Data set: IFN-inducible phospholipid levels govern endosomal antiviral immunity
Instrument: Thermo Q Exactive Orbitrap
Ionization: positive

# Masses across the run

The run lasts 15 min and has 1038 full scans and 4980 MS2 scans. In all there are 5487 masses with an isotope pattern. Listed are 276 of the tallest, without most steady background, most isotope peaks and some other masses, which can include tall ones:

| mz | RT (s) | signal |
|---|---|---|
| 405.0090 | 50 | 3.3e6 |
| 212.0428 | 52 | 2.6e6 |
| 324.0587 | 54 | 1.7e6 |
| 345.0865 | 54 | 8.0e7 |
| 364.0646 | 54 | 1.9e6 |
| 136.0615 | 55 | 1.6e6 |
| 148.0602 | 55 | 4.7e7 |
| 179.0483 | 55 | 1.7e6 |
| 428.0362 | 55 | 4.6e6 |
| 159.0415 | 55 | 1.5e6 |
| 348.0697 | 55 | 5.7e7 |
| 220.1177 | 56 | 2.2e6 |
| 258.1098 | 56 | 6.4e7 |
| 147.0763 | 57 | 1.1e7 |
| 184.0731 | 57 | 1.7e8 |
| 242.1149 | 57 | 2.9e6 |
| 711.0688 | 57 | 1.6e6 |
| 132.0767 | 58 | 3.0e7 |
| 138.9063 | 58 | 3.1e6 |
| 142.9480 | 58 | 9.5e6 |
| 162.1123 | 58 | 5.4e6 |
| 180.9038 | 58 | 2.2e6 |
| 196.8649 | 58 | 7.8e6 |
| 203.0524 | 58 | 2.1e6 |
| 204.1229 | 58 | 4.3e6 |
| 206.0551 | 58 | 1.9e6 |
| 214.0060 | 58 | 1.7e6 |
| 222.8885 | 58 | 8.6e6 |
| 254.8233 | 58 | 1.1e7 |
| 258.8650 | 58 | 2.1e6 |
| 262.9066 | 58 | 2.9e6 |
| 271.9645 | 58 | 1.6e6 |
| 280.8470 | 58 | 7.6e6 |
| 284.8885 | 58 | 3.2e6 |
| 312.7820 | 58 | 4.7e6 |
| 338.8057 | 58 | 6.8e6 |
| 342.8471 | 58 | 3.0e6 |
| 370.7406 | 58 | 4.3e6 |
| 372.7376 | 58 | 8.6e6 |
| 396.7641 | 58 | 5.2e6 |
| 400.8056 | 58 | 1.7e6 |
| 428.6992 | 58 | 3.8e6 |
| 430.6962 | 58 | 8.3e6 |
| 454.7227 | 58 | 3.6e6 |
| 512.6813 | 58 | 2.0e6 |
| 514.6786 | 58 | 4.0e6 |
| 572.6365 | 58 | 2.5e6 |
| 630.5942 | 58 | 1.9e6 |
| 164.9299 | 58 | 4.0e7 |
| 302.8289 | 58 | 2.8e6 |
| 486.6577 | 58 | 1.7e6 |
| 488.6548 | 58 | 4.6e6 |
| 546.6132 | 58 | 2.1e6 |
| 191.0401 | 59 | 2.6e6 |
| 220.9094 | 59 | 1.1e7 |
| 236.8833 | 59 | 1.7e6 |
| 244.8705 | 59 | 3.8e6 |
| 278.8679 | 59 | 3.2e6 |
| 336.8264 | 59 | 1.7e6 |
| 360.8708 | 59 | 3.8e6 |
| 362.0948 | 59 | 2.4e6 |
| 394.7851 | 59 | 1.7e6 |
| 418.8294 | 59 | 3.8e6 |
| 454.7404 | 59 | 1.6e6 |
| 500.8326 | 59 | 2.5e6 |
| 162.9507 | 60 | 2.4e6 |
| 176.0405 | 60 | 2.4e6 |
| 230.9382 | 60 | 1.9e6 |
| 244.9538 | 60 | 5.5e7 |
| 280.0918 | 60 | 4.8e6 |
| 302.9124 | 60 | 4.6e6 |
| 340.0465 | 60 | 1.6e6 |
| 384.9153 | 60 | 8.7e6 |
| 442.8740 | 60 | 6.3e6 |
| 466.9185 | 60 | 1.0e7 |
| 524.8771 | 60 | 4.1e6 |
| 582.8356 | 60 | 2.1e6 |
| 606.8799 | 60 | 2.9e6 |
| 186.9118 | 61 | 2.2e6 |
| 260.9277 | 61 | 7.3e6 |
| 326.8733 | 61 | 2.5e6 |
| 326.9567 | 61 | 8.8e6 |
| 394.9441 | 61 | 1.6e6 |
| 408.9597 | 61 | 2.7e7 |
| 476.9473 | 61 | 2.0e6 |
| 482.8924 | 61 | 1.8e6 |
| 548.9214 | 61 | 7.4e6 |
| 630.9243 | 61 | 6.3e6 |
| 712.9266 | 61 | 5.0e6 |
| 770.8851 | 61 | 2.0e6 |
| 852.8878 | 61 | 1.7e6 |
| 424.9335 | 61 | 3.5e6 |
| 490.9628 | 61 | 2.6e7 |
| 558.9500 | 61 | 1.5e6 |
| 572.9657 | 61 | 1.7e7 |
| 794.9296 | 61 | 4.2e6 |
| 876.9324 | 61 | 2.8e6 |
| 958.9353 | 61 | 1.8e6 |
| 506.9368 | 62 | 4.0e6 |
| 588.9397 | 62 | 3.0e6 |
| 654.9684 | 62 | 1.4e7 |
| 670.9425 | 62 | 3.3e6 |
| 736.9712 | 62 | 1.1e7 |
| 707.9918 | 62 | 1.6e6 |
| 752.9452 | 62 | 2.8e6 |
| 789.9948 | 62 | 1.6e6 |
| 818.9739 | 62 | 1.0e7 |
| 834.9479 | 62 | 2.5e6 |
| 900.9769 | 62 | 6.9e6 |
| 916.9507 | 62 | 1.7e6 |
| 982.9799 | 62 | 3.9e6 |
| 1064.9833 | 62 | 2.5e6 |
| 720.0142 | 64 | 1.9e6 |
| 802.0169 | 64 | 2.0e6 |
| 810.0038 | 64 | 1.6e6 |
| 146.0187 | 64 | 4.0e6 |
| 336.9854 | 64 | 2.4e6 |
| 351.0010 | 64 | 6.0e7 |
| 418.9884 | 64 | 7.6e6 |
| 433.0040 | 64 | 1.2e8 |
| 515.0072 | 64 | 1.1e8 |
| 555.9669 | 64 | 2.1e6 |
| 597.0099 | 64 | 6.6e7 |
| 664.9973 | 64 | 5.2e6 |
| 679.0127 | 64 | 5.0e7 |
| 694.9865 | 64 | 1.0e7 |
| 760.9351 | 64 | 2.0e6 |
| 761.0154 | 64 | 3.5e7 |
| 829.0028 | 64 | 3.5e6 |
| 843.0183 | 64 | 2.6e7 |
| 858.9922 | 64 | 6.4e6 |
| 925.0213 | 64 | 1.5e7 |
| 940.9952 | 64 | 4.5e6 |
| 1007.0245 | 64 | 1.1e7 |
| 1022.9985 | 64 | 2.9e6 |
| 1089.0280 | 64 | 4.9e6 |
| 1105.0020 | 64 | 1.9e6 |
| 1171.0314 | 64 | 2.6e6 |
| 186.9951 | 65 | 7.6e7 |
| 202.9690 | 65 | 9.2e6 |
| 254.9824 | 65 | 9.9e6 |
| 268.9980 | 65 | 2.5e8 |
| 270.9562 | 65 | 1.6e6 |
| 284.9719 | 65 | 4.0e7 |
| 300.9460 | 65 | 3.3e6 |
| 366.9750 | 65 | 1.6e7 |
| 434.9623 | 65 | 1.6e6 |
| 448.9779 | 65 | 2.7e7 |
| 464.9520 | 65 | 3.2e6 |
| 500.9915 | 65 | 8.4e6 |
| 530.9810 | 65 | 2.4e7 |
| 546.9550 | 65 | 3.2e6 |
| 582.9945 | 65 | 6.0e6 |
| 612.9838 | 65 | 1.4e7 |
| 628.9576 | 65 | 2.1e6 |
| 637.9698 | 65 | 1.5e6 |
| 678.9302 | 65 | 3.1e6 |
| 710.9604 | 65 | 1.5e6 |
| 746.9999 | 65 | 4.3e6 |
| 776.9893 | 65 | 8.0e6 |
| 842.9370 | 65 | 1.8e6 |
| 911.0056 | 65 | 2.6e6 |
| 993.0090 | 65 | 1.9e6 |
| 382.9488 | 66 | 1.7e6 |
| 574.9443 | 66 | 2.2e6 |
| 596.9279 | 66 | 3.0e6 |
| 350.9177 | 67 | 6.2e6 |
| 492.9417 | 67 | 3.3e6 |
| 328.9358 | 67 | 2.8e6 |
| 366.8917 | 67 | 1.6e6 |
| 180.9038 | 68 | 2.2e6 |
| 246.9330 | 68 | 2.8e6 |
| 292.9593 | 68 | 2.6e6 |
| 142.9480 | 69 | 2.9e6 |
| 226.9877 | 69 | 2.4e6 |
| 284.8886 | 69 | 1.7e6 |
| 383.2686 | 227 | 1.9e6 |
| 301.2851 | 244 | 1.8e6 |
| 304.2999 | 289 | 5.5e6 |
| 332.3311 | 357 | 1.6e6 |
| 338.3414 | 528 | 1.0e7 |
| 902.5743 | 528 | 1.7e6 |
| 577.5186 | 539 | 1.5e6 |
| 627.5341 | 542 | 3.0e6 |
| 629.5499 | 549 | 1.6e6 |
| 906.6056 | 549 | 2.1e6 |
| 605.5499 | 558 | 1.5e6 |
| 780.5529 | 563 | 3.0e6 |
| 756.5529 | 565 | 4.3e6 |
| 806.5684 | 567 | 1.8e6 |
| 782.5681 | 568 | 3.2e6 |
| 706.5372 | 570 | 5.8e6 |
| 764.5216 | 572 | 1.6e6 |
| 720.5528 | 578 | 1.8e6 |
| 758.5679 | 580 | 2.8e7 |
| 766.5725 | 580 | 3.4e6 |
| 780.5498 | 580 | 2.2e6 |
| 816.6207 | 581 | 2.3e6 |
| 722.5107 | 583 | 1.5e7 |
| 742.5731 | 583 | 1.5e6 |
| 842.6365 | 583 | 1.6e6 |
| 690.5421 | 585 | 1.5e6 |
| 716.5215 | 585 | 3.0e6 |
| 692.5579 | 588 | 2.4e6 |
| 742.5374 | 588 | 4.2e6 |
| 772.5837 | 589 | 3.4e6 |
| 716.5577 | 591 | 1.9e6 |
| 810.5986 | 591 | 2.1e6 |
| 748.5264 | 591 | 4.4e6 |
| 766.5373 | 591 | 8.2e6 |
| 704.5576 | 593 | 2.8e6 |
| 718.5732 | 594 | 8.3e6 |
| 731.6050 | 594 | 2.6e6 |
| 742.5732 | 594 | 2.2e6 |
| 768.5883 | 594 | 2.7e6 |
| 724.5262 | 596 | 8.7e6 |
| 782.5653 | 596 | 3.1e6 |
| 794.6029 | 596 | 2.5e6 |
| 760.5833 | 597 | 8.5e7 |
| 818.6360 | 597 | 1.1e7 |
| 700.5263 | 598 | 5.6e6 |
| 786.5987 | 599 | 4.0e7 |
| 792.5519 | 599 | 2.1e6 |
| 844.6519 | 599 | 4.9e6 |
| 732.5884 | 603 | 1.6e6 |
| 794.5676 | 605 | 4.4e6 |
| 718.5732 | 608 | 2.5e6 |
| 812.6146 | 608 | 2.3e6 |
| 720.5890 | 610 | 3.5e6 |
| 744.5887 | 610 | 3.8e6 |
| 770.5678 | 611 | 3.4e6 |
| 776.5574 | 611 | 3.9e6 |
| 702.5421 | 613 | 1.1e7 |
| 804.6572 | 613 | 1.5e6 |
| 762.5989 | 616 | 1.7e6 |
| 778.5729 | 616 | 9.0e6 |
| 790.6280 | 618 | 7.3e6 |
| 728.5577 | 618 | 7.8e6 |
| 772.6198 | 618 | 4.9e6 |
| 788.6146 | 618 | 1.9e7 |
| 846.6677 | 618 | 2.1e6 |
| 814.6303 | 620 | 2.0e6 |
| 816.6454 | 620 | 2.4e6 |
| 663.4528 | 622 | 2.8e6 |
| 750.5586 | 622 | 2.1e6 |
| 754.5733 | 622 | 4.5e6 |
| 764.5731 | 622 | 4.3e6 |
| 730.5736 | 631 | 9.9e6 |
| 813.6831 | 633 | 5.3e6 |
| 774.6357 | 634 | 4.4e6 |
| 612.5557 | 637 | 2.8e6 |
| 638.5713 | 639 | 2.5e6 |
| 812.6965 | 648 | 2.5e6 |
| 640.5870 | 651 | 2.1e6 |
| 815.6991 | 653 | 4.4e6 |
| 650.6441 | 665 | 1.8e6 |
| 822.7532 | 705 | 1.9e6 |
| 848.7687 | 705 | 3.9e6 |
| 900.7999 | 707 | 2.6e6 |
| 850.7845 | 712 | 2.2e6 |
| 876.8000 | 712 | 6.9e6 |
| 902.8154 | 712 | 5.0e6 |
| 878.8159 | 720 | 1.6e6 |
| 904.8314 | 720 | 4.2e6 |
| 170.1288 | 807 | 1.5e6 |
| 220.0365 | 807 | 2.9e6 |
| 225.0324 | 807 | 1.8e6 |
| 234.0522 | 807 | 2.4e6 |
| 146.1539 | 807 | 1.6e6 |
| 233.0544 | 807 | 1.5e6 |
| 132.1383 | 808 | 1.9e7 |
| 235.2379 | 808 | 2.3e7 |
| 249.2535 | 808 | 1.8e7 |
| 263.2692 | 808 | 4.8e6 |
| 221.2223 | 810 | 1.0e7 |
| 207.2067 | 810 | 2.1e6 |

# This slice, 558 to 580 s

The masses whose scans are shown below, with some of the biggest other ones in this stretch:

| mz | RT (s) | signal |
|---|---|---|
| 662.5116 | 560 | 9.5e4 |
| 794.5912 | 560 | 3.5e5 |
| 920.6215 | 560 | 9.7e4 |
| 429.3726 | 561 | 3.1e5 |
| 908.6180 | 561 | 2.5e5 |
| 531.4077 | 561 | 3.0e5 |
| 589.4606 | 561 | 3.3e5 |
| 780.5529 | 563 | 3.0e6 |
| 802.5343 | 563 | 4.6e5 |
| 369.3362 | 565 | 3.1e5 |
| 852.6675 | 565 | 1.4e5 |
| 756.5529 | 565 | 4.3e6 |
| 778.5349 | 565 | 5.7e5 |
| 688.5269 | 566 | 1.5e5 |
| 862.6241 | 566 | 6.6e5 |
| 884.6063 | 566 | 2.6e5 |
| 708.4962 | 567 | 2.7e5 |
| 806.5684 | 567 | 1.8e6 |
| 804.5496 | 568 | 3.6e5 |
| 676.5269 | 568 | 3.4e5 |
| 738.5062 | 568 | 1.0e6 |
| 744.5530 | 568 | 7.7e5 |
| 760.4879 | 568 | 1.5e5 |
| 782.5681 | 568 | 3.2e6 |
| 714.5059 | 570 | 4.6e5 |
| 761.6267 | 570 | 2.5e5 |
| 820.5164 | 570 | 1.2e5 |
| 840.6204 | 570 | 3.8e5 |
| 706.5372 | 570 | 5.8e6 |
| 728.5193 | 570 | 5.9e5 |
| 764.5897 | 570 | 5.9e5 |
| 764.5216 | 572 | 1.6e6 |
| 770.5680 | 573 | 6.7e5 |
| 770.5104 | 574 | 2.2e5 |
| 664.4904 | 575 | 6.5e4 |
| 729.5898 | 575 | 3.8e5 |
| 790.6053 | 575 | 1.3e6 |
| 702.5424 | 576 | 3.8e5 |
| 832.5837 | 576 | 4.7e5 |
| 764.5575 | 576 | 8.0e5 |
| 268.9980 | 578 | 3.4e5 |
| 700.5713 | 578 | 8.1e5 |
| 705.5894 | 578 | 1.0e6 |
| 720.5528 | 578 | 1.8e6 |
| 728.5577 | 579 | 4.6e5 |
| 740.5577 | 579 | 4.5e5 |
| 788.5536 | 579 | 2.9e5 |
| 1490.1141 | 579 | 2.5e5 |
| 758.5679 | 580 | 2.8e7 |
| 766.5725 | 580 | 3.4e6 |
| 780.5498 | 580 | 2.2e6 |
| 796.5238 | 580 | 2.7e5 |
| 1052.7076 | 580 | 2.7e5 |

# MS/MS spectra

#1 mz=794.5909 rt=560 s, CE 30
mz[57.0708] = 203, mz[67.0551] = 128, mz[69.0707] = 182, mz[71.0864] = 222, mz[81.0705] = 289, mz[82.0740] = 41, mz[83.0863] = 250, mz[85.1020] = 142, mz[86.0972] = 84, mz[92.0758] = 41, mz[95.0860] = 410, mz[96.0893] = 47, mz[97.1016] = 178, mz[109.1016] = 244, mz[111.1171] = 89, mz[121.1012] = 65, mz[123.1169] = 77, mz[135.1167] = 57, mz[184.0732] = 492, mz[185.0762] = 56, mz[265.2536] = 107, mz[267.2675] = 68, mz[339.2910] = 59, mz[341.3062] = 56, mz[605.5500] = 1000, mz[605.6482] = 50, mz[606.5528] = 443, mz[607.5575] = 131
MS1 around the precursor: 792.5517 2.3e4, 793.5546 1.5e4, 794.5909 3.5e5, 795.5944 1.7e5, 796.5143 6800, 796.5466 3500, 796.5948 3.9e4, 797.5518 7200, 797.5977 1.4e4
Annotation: [M+NH4]+ of PG 36:1, C42H81O10P (rule-based lipid annotation).
Fragment ions: 341.3062 C21H41O3+; 339.2910 C21H39O3+; 265.2536 C18H33O+; 135.1167 C10H15+; 123.1169 C9H15+; 121.1012 C9H13+; 111.1171 C8H15+; 109.1016 C8H13+; 97.1016 C7H13+; 95.0860 C7H11+; 85.1020 C6H13+; 83.0863 C6H11+; 81.0705 C6H9+; 71.0864 C5H11+; 69.0707 C5H9+; 67.0551 C5H7+; 57.0708 C4H9+

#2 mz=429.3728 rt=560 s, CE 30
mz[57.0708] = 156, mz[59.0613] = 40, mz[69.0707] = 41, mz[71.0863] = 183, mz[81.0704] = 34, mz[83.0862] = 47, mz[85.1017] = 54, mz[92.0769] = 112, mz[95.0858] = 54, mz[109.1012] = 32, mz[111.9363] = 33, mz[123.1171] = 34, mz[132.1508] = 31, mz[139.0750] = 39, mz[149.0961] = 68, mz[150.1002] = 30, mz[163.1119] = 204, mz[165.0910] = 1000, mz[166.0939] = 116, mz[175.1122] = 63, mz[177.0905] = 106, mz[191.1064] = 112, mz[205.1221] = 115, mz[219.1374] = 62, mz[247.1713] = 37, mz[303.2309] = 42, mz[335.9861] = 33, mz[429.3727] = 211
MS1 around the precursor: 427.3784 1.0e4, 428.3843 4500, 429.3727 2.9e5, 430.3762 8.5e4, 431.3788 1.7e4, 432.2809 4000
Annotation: The ion is C29H49O2+. Likely class: Prenol lipids.
Fragment ions: 429.3727 C29H49O2+ (precursor); 175.1122 C12H15O+; 165.0910 C10H13O2+; 163.1119 C11H15O+; 149.0961 C10H13O+; 95.0858 C7H11+; 85.1017 C6H13+; 83.0862 C6H11+; 71.0863 C5H11+; 69.0707 C5H9+; 57.0708 C4H9+
Ranked candidates: Cc1c(C)c2c(c(C)c1O)C=CC(C)(CCCC(C)CCCC(C)CCCC(C)C)O2 as [M+H]+ (0.12); Tocopherylquinone, CC1=C(C)C(=O)C(CCC(C)(O)CCCC(C)CCCC(C)CCCC(C)C)=C(C)C1=O as [M+H-H2O]+ (0.09); Cc1c(C)c2c(c(C)c1O)CCC(C)(CCCC(C)CCCC(C)CCCC(C)(C)O)O2 as [M+H-H2O]+ (0.04); 13-hydroxy-alpha-tocopherol, Cc1c(C)c2c(c(C)c1O)CCC(C)(CCCC(C)CCCC(C)CCCC(C)CO)O2 as [M+H-H2O]+ (0.03); something else (0.72)

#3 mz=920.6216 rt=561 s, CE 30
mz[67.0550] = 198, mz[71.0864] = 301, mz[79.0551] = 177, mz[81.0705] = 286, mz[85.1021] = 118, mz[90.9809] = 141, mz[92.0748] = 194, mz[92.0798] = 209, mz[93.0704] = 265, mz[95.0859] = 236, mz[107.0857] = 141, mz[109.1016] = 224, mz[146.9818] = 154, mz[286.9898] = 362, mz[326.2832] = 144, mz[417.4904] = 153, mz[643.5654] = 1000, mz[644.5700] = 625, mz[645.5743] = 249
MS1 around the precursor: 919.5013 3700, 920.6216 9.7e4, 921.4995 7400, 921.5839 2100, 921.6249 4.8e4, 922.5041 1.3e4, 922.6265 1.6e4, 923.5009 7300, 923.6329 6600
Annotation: The ion is C48H91NO13P+. Likely class: Glycerophospholipids. A better scan would help confirm this.
Fragment ions: 109.1016 C8H13+; 107.0857 C8H11+; 95.0859 C7H11+; 93.0704 C7H9+; 85.1021 C6H13+; 81.0705 C6H9+; 79.0551 C6H7+; 71.0864 C5H11+; 67.0550 C5H7+

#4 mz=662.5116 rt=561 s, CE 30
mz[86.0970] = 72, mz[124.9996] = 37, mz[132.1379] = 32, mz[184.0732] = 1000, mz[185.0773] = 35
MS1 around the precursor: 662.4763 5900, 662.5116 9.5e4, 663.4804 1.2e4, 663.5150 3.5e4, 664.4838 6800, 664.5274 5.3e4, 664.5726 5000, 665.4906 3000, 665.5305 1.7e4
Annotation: ether phosphatidylcholine; PC O-28:1; C36H72NO7P; [M+H]+. Only the total of carbons and double bonds is known.
Fragment ions: 184.0732 C5H15NO4P+; 86.0970 C5H12N+

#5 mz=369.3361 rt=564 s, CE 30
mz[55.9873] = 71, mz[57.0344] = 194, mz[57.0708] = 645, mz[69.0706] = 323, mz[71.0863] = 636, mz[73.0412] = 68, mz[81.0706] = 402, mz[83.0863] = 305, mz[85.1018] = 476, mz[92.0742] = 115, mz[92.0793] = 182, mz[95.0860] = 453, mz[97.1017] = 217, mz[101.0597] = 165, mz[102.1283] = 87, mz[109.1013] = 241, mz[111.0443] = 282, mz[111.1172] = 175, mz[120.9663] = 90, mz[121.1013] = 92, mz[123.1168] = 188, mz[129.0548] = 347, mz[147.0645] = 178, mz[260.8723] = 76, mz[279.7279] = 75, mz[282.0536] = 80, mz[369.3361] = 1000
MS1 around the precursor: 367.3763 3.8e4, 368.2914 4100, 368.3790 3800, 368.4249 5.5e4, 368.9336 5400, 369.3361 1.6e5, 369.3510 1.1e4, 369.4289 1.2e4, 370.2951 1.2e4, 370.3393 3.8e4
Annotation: The ion is C23H45O3+.
Fragment ions: 369.3361 C23H45O3+ (precursor); 129.0548 C6H9O3+; 123.1168 C9H15+; 121.1013 C9H13+; 111.1172 C8H15+; 111.0443 C6H7O2+; 109.1013 C8H13+; 101.0597 C5H9O2+; 97.1017 C7H13+; 95.0860 C7H11+; 85.1018 C6H13+; 83.0863 C6H11+; 81.0706 C6H9+; 71.0863 C5H11+; 69.0706 C5H9+; 57.0708 C4H9+; 57.0344 C3H5O+

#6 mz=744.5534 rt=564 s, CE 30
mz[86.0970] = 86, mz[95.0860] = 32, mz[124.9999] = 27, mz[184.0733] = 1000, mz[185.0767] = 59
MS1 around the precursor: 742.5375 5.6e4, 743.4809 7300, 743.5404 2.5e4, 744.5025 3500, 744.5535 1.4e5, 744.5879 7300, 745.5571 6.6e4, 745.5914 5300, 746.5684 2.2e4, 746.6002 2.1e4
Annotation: The ion is C41H79NO8P+. Likely class: Glycerophospholipids.
Fragment ions: 184.0733 C5H15NO4P+; 86.0970 C5H12N+

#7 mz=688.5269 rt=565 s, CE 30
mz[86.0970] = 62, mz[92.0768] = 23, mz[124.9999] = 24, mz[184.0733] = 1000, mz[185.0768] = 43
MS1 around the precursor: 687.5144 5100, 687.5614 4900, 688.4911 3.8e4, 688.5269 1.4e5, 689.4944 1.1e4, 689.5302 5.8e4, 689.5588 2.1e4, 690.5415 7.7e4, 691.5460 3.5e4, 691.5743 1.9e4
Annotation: Lipid: PC O-30:2 (C38H74NO7P, [M+H]+). Only the total of carbons and double bonds is known.
Fragment ions: 184.0733 C5H15NO4P+; 86.0970 C5H12N+

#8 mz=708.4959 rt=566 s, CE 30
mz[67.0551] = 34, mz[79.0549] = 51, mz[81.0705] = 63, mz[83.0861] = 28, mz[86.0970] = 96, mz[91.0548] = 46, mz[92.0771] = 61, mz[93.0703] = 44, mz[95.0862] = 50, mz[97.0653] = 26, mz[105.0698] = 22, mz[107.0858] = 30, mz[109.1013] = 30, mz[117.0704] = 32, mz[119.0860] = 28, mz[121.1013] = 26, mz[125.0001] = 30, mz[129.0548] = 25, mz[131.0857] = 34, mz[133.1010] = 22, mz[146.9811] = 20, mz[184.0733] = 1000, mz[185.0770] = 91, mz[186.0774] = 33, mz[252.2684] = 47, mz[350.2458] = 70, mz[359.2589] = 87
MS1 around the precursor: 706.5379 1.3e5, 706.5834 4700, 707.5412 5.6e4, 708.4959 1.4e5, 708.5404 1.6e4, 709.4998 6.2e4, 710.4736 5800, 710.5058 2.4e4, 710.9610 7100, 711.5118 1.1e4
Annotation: By mass alone: 95.0862 C7H11+, 86.0970 C5H12N+, 81.0705 C6H9+, 79.0549 C6H7+.

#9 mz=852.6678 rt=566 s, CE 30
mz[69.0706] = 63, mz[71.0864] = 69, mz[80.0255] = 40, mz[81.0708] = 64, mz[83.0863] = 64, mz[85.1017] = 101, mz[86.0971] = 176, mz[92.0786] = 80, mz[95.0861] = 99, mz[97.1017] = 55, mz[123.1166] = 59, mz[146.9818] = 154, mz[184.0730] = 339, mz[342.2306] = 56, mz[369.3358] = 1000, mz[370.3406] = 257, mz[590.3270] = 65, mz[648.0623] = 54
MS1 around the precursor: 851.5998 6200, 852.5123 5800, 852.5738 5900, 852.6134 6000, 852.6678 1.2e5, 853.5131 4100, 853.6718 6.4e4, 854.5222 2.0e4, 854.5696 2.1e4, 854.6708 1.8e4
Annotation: By mass alone: 97.1017 C7H13+, 95.0861 C7H11+, 86.0971 C5H12N+, 85.1017 C6H13+, 83.0863 C6H11+, 69.0706 C5H9+.

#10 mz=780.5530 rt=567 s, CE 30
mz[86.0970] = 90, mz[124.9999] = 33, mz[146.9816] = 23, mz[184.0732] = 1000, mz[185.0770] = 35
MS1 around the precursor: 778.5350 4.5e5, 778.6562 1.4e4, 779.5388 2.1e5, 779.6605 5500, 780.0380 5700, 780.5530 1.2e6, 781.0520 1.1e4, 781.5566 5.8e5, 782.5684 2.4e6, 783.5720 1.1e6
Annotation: Ion C44H79NO8P+, likely [M+H]+ of C44H78NO8P; structure open. Likely class: Glycerophospholipids.
Fragment ions: 184.0732 C5H15NO4P+; 86.0970 C5H12N+

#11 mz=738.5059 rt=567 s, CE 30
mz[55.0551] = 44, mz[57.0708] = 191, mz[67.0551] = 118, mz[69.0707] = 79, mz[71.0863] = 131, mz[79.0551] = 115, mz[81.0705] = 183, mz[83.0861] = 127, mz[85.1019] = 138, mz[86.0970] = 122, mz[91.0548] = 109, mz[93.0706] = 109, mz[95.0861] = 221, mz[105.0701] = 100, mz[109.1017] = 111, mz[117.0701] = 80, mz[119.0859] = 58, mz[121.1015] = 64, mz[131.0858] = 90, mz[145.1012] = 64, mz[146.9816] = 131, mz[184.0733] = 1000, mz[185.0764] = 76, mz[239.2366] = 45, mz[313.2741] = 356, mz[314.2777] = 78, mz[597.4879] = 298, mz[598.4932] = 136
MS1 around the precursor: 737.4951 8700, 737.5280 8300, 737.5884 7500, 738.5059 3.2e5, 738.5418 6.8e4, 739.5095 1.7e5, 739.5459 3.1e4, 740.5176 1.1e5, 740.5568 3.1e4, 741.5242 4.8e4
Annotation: The ion is C41H73NO8P+.
Fragment ions: 313.2741 C19H37O3+; 184.0733 C5H15NO4P+; 145.1012 C11H13+; 131.0858 C10H11+; 121.1015 C9H13+; 119.0859 C9H11+; 117.0701 C9H9+; 109.1017 C8H13+; 105.0701 C8H9+; 95.0861 C7H11+; 93.0706 C7H9+; 91.0548 C7H7+; 86.0970 C5H12N+; 85.1019 C6H13+; 83.0861 C6H11+; 81.0705 C6H9+; 79.0551 C6H7+; 71.0863 C5H11+; 69.0707 C5H9+; 67.0551 C5H7+; 57.0708 C4H9+; 55.0551 C4H7+

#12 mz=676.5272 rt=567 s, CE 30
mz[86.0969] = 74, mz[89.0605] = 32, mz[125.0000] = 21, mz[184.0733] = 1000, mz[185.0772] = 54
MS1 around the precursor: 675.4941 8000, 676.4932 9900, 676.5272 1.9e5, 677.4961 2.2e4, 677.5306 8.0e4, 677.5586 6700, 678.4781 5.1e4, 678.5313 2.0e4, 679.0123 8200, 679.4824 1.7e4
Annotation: ether phosphatidylcholine; PC O-29:1; C37H74NO7P; [M+H]+. Only the total of carbons and double bonds is known.
Fragment ions: 184.0733 C5H15NO4P+; 86.0969 C5H12N+

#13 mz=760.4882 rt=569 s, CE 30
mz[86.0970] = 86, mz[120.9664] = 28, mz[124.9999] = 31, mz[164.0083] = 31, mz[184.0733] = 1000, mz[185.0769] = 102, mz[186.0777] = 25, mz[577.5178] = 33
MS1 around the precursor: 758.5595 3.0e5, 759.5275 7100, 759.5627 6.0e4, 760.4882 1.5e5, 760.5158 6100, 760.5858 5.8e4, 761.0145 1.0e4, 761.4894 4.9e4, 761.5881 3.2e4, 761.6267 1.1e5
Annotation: The ion is C41H72NNaO8P+.
Fragment ions: 86.0970 C5H12N+

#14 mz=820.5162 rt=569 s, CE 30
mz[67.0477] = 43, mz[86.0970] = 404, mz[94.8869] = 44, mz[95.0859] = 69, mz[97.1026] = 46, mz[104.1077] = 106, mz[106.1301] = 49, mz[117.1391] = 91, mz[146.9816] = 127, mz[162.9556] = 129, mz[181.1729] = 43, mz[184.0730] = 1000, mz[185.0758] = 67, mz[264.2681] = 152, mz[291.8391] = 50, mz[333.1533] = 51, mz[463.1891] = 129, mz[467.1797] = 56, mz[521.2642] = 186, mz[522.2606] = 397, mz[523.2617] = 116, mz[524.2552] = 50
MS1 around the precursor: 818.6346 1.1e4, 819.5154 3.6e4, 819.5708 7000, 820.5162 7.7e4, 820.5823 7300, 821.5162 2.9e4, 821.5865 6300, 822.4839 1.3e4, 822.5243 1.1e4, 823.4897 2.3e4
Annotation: By mass alone: 117.1391 C6H17N2+, 104.1077 C5H14NO+, 95.0859 C7H11+, 86.0970 C5H12N+.

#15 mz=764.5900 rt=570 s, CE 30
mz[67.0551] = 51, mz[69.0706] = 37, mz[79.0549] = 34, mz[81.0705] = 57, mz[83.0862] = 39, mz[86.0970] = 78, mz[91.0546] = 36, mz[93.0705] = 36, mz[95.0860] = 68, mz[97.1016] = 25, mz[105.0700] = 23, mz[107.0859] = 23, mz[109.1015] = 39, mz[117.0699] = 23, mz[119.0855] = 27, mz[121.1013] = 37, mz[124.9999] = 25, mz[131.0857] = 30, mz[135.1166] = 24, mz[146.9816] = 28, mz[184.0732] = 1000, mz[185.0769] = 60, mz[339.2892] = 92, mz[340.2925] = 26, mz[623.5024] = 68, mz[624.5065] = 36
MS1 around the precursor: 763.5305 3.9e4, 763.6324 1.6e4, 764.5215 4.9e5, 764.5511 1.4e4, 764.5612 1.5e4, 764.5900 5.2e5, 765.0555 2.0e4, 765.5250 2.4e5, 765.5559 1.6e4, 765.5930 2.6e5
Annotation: By mass alone: 95.0860 C7H11+, 86.0970 C5H12N+, 81.0705 C6H9+. The spectrum may be mixed.

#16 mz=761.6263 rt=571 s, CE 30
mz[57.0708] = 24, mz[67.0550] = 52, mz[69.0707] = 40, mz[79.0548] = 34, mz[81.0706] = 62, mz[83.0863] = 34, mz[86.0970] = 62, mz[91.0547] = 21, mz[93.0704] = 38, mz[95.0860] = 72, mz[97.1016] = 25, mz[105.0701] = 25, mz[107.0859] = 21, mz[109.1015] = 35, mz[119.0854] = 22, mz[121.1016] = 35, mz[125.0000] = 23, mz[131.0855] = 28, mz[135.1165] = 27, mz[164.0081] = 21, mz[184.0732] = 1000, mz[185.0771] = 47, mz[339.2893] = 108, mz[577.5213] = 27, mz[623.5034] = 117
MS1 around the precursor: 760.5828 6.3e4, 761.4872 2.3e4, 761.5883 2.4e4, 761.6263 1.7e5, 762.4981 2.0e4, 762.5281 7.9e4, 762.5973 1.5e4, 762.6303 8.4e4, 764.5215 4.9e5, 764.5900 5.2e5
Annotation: By mass alone: 95.0860 C7H11+, 86.0970 C5H12N+, 81.0706 C6H9+, 67.0550 C5H7+.

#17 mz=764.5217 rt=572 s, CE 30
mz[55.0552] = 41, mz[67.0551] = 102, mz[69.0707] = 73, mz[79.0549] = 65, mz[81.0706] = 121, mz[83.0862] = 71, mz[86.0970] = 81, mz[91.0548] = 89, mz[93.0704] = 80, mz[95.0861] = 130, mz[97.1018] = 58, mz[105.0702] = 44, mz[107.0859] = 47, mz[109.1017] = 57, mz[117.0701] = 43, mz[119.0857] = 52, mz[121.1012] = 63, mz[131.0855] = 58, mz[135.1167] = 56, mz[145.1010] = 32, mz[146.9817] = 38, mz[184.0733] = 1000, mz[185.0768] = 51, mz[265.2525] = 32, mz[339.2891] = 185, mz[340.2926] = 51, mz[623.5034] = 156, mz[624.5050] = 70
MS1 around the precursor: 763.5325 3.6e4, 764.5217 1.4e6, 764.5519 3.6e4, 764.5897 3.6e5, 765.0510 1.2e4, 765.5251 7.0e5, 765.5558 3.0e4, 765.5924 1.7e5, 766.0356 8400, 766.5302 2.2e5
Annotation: The ion is C43H75NO8P+. Likely class: Glycerophospholipids.
Fragment ions: 184.0733 C5H15NO4P+; 135.1167 C10H15+; 131.0855 C10H11+; 121.1012 C9H13+; 119.0857 C9H11+; 117.0701 C9H9+; 109.1017 C8H13+; 107.0859 C8H11+; 105.0702 C8H9+; 97.1018 C7H13+; 95.0861 C7H11+; 93.0704 C7H9+; 91.0548 C7H7+; 86.0970 C5H12N+; 83.0862 C6H11+; 81.0706 C6H9+; 79.0549 C6H7+; 69.0707 C5H9+; 67.0551 C5H7+; 55.0552 C4H7+

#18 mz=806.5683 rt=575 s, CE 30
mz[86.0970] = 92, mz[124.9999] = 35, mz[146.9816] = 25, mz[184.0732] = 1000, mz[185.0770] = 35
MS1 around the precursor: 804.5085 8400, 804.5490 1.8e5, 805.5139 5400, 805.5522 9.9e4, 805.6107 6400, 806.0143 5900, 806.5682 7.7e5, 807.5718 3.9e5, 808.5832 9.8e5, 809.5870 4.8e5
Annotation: Lipid PC 38:6 (C46H80NO8P, [M+H]+); chains and positions are not fixed.
Fragment ions: 184.0732 C5H15NO4P+; 86.0970 C5H12N+

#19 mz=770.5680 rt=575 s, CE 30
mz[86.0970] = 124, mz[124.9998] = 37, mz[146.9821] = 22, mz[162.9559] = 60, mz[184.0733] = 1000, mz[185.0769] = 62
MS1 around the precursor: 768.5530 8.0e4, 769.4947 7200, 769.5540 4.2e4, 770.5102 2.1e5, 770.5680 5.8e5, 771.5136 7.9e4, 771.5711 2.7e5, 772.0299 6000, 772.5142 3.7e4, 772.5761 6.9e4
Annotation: Ion C43H81NO8P+, likely [M+H]+ of C43H80NO8P; structure open. Likely class: Glycerophospholipids.
Fragment ions: 184.0733 C5H15NO4P+; 86.0970 C5H12N+

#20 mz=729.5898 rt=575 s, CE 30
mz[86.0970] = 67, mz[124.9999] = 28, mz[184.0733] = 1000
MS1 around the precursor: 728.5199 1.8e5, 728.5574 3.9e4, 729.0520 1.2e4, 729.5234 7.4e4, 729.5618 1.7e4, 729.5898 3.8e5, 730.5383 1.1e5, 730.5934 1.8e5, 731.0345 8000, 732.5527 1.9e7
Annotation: Lipid SM 36:2;O2 (C41H81N2O6P, [M+H]+); chains and positions are not fixed.
Fragment ions: 184.0733 C5H15NO4P+; 86.0970 C5H12N+

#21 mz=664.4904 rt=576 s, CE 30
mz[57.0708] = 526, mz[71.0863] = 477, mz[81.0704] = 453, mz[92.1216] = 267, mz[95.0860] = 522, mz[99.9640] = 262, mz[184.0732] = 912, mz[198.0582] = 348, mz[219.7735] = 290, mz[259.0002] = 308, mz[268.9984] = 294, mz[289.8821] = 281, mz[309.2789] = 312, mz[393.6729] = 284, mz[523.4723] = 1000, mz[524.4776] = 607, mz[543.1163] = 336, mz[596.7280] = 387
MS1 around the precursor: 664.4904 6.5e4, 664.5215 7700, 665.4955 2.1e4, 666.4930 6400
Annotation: The ion is C35H71NO8P+. Likely class: Glycerophospholipids.
Fragment ions: 523.4723 C33H63O4+; 309.2789 C20H37O2+; 184.0732 C5H15NO4P+; 95.0860 C7H11+; 81.0704 C6H9+; 71.0863 C5H11+; 57.0708 C4H9+

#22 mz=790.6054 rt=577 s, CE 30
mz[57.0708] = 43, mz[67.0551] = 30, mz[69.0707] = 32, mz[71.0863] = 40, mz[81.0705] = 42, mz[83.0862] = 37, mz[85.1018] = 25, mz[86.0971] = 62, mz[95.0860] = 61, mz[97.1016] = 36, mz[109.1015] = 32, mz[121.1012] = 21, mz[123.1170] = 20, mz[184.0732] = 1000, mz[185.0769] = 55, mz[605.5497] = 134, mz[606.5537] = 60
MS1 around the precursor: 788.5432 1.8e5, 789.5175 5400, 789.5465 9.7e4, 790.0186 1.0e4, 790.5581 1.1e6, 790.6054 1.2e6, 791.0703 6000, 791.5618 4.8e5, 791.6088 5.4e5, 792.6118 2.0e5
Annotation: By mass alone: 95.0860 C7H11+, 86.0971 C5H12N+.

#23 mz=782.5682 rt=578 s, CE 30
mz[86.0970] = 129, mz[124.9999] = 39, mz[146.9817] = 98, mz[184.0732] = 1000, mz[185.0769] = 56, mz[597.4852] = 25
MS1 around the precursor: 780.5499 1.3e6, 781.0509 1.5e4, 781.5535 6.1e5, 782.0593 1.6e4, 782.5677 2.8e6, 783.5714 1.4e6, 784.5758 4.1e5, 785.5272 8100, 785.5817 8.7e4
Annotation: The ion is C42H82NNaO8P+. Likely class: Glycerophospholipids.
Fragment ions: 146.9817 C2H5NaO4P+; 86.0970 C5H12N+

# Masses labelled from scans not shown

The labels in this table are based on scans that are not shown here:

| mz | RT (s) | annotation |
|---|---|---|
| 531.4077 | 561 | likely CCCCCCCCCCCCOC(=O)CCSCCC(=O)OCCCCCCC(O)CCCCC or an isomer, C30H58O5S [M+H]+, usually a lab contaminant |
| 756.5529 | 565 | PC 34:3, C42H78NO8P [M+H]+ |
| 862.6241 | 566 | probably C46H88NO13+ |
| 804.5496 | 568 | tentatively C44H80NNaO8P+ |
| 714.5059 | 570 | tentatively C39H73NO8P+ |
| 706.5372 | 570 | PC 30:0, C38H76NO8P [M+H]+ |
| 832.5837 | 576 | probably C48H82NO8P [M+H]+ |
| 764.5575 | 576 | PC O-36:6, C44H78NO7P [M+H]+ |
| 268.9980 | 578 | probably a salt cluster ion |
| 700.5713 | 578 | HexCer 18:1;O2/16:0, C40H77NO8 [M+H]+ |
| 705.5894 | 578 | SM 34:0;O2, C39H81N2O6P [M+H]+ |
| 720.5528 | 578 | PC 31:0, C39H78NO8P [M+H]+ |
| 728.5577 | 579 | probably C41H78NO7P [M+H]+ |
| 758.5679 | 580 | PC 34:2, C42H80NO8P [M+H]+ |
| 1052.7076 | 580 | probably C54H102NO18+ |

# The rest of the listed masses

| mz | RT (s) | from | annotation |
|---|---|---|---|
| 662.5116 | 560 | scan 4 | PC O-28:1, C36H72NO7P [M+H]+ |
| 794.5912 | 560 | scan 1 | PG 36:1 or its isomer BMP, C42H81O10P [M+NH4]+ |
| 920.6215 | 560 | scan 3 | probably C48H91NO13P+ |
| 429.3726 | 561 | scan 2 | C29H49O2+ |
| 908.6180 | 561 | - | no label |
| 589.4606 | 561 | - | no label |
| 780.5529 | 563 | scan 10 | probably C44H78NO8P [M+H]+ |
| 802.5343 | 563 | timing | probably [M+Na]+ of the molecule that gives 780.5529 (C44H78NO8P) |
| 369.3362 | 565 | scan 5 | C23H45O3+ |
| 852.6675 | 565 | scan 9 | no label |
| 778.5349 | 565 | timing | probably [M+Na]+ of the molecule that gives 756.5529 (PC 34:3) |
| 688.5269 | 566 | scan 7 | PC O-30:2, C38H74NO7P [M+H]+ |
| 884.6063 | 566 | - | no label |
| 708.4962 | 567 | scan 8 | no label |
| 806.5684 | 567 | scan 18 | PC 38:6, C46H80NO8P [M+H]+ |
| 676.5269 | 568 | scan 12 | PC O-29:1, C37H74NO7P [M+H]+ |
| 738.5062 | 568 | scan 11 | C41H73NO8P+ |
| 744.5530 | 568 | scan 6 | C41H79NO8P+ |
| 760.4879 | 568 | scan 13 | C41H72NNaO8P+ |
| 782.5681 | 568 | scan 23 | C42H82NNaO8P+ |
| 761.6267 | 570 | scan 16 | no label |
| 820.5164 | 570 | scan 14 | no label |
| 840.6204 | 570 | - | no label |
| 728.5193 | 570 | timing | probably [M+Na]+ of the molecule that gives 706.5372 (PC 30:0) |
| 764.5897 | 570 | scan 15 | no label |
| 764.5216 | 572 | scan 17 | C43H75NO8P+ |
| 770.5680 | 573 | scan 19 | probably C43H80NO8P [M+H]+ |
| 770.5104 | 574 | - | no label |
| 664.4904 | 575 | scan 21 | C35H71NO8P+ |
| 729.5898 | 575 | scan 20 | SM 36:2;O2, C41H81N2O6P [M+H]+ |
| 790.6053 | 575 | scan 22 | no label |
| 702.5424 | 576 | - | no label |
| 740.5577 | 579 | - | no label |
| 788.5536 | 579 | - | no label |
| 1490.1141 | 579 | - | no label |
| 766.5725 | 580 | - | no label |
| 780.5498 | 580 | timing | probably [M+Na]+ of the molecule that gives 758.5679 (PC 34:2) |
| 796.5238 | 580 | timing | probably [M+K]+ of the molecule that gives 758.5679 (PC 34:2) |

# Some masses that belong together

- At 563 s, 2 masses probably come from one molecule, C44H78NO8P: 780.5529 [M+H]+ and 802.5343 [M+Na]+.
- At 565 s, 2 masses probably come from one molecule, PC 34:3 (C42H78NO8P): 756.5529 [M+H]+ and 778.5349 [M+Na]+.
- At 570 s, 2 masses probably come from one molecule, PC 30:0 (C38H76NO8P): 706.5372 [M+H]+ and 728.5193 [M+Na]+.
- At 580 s, 3 masses probably come from one molecule, PC 34:2 (C42H80NO8P): 758.5679 [M+H]+, 780.5498 [M+Na]+ and 796.5238 [M+K]+.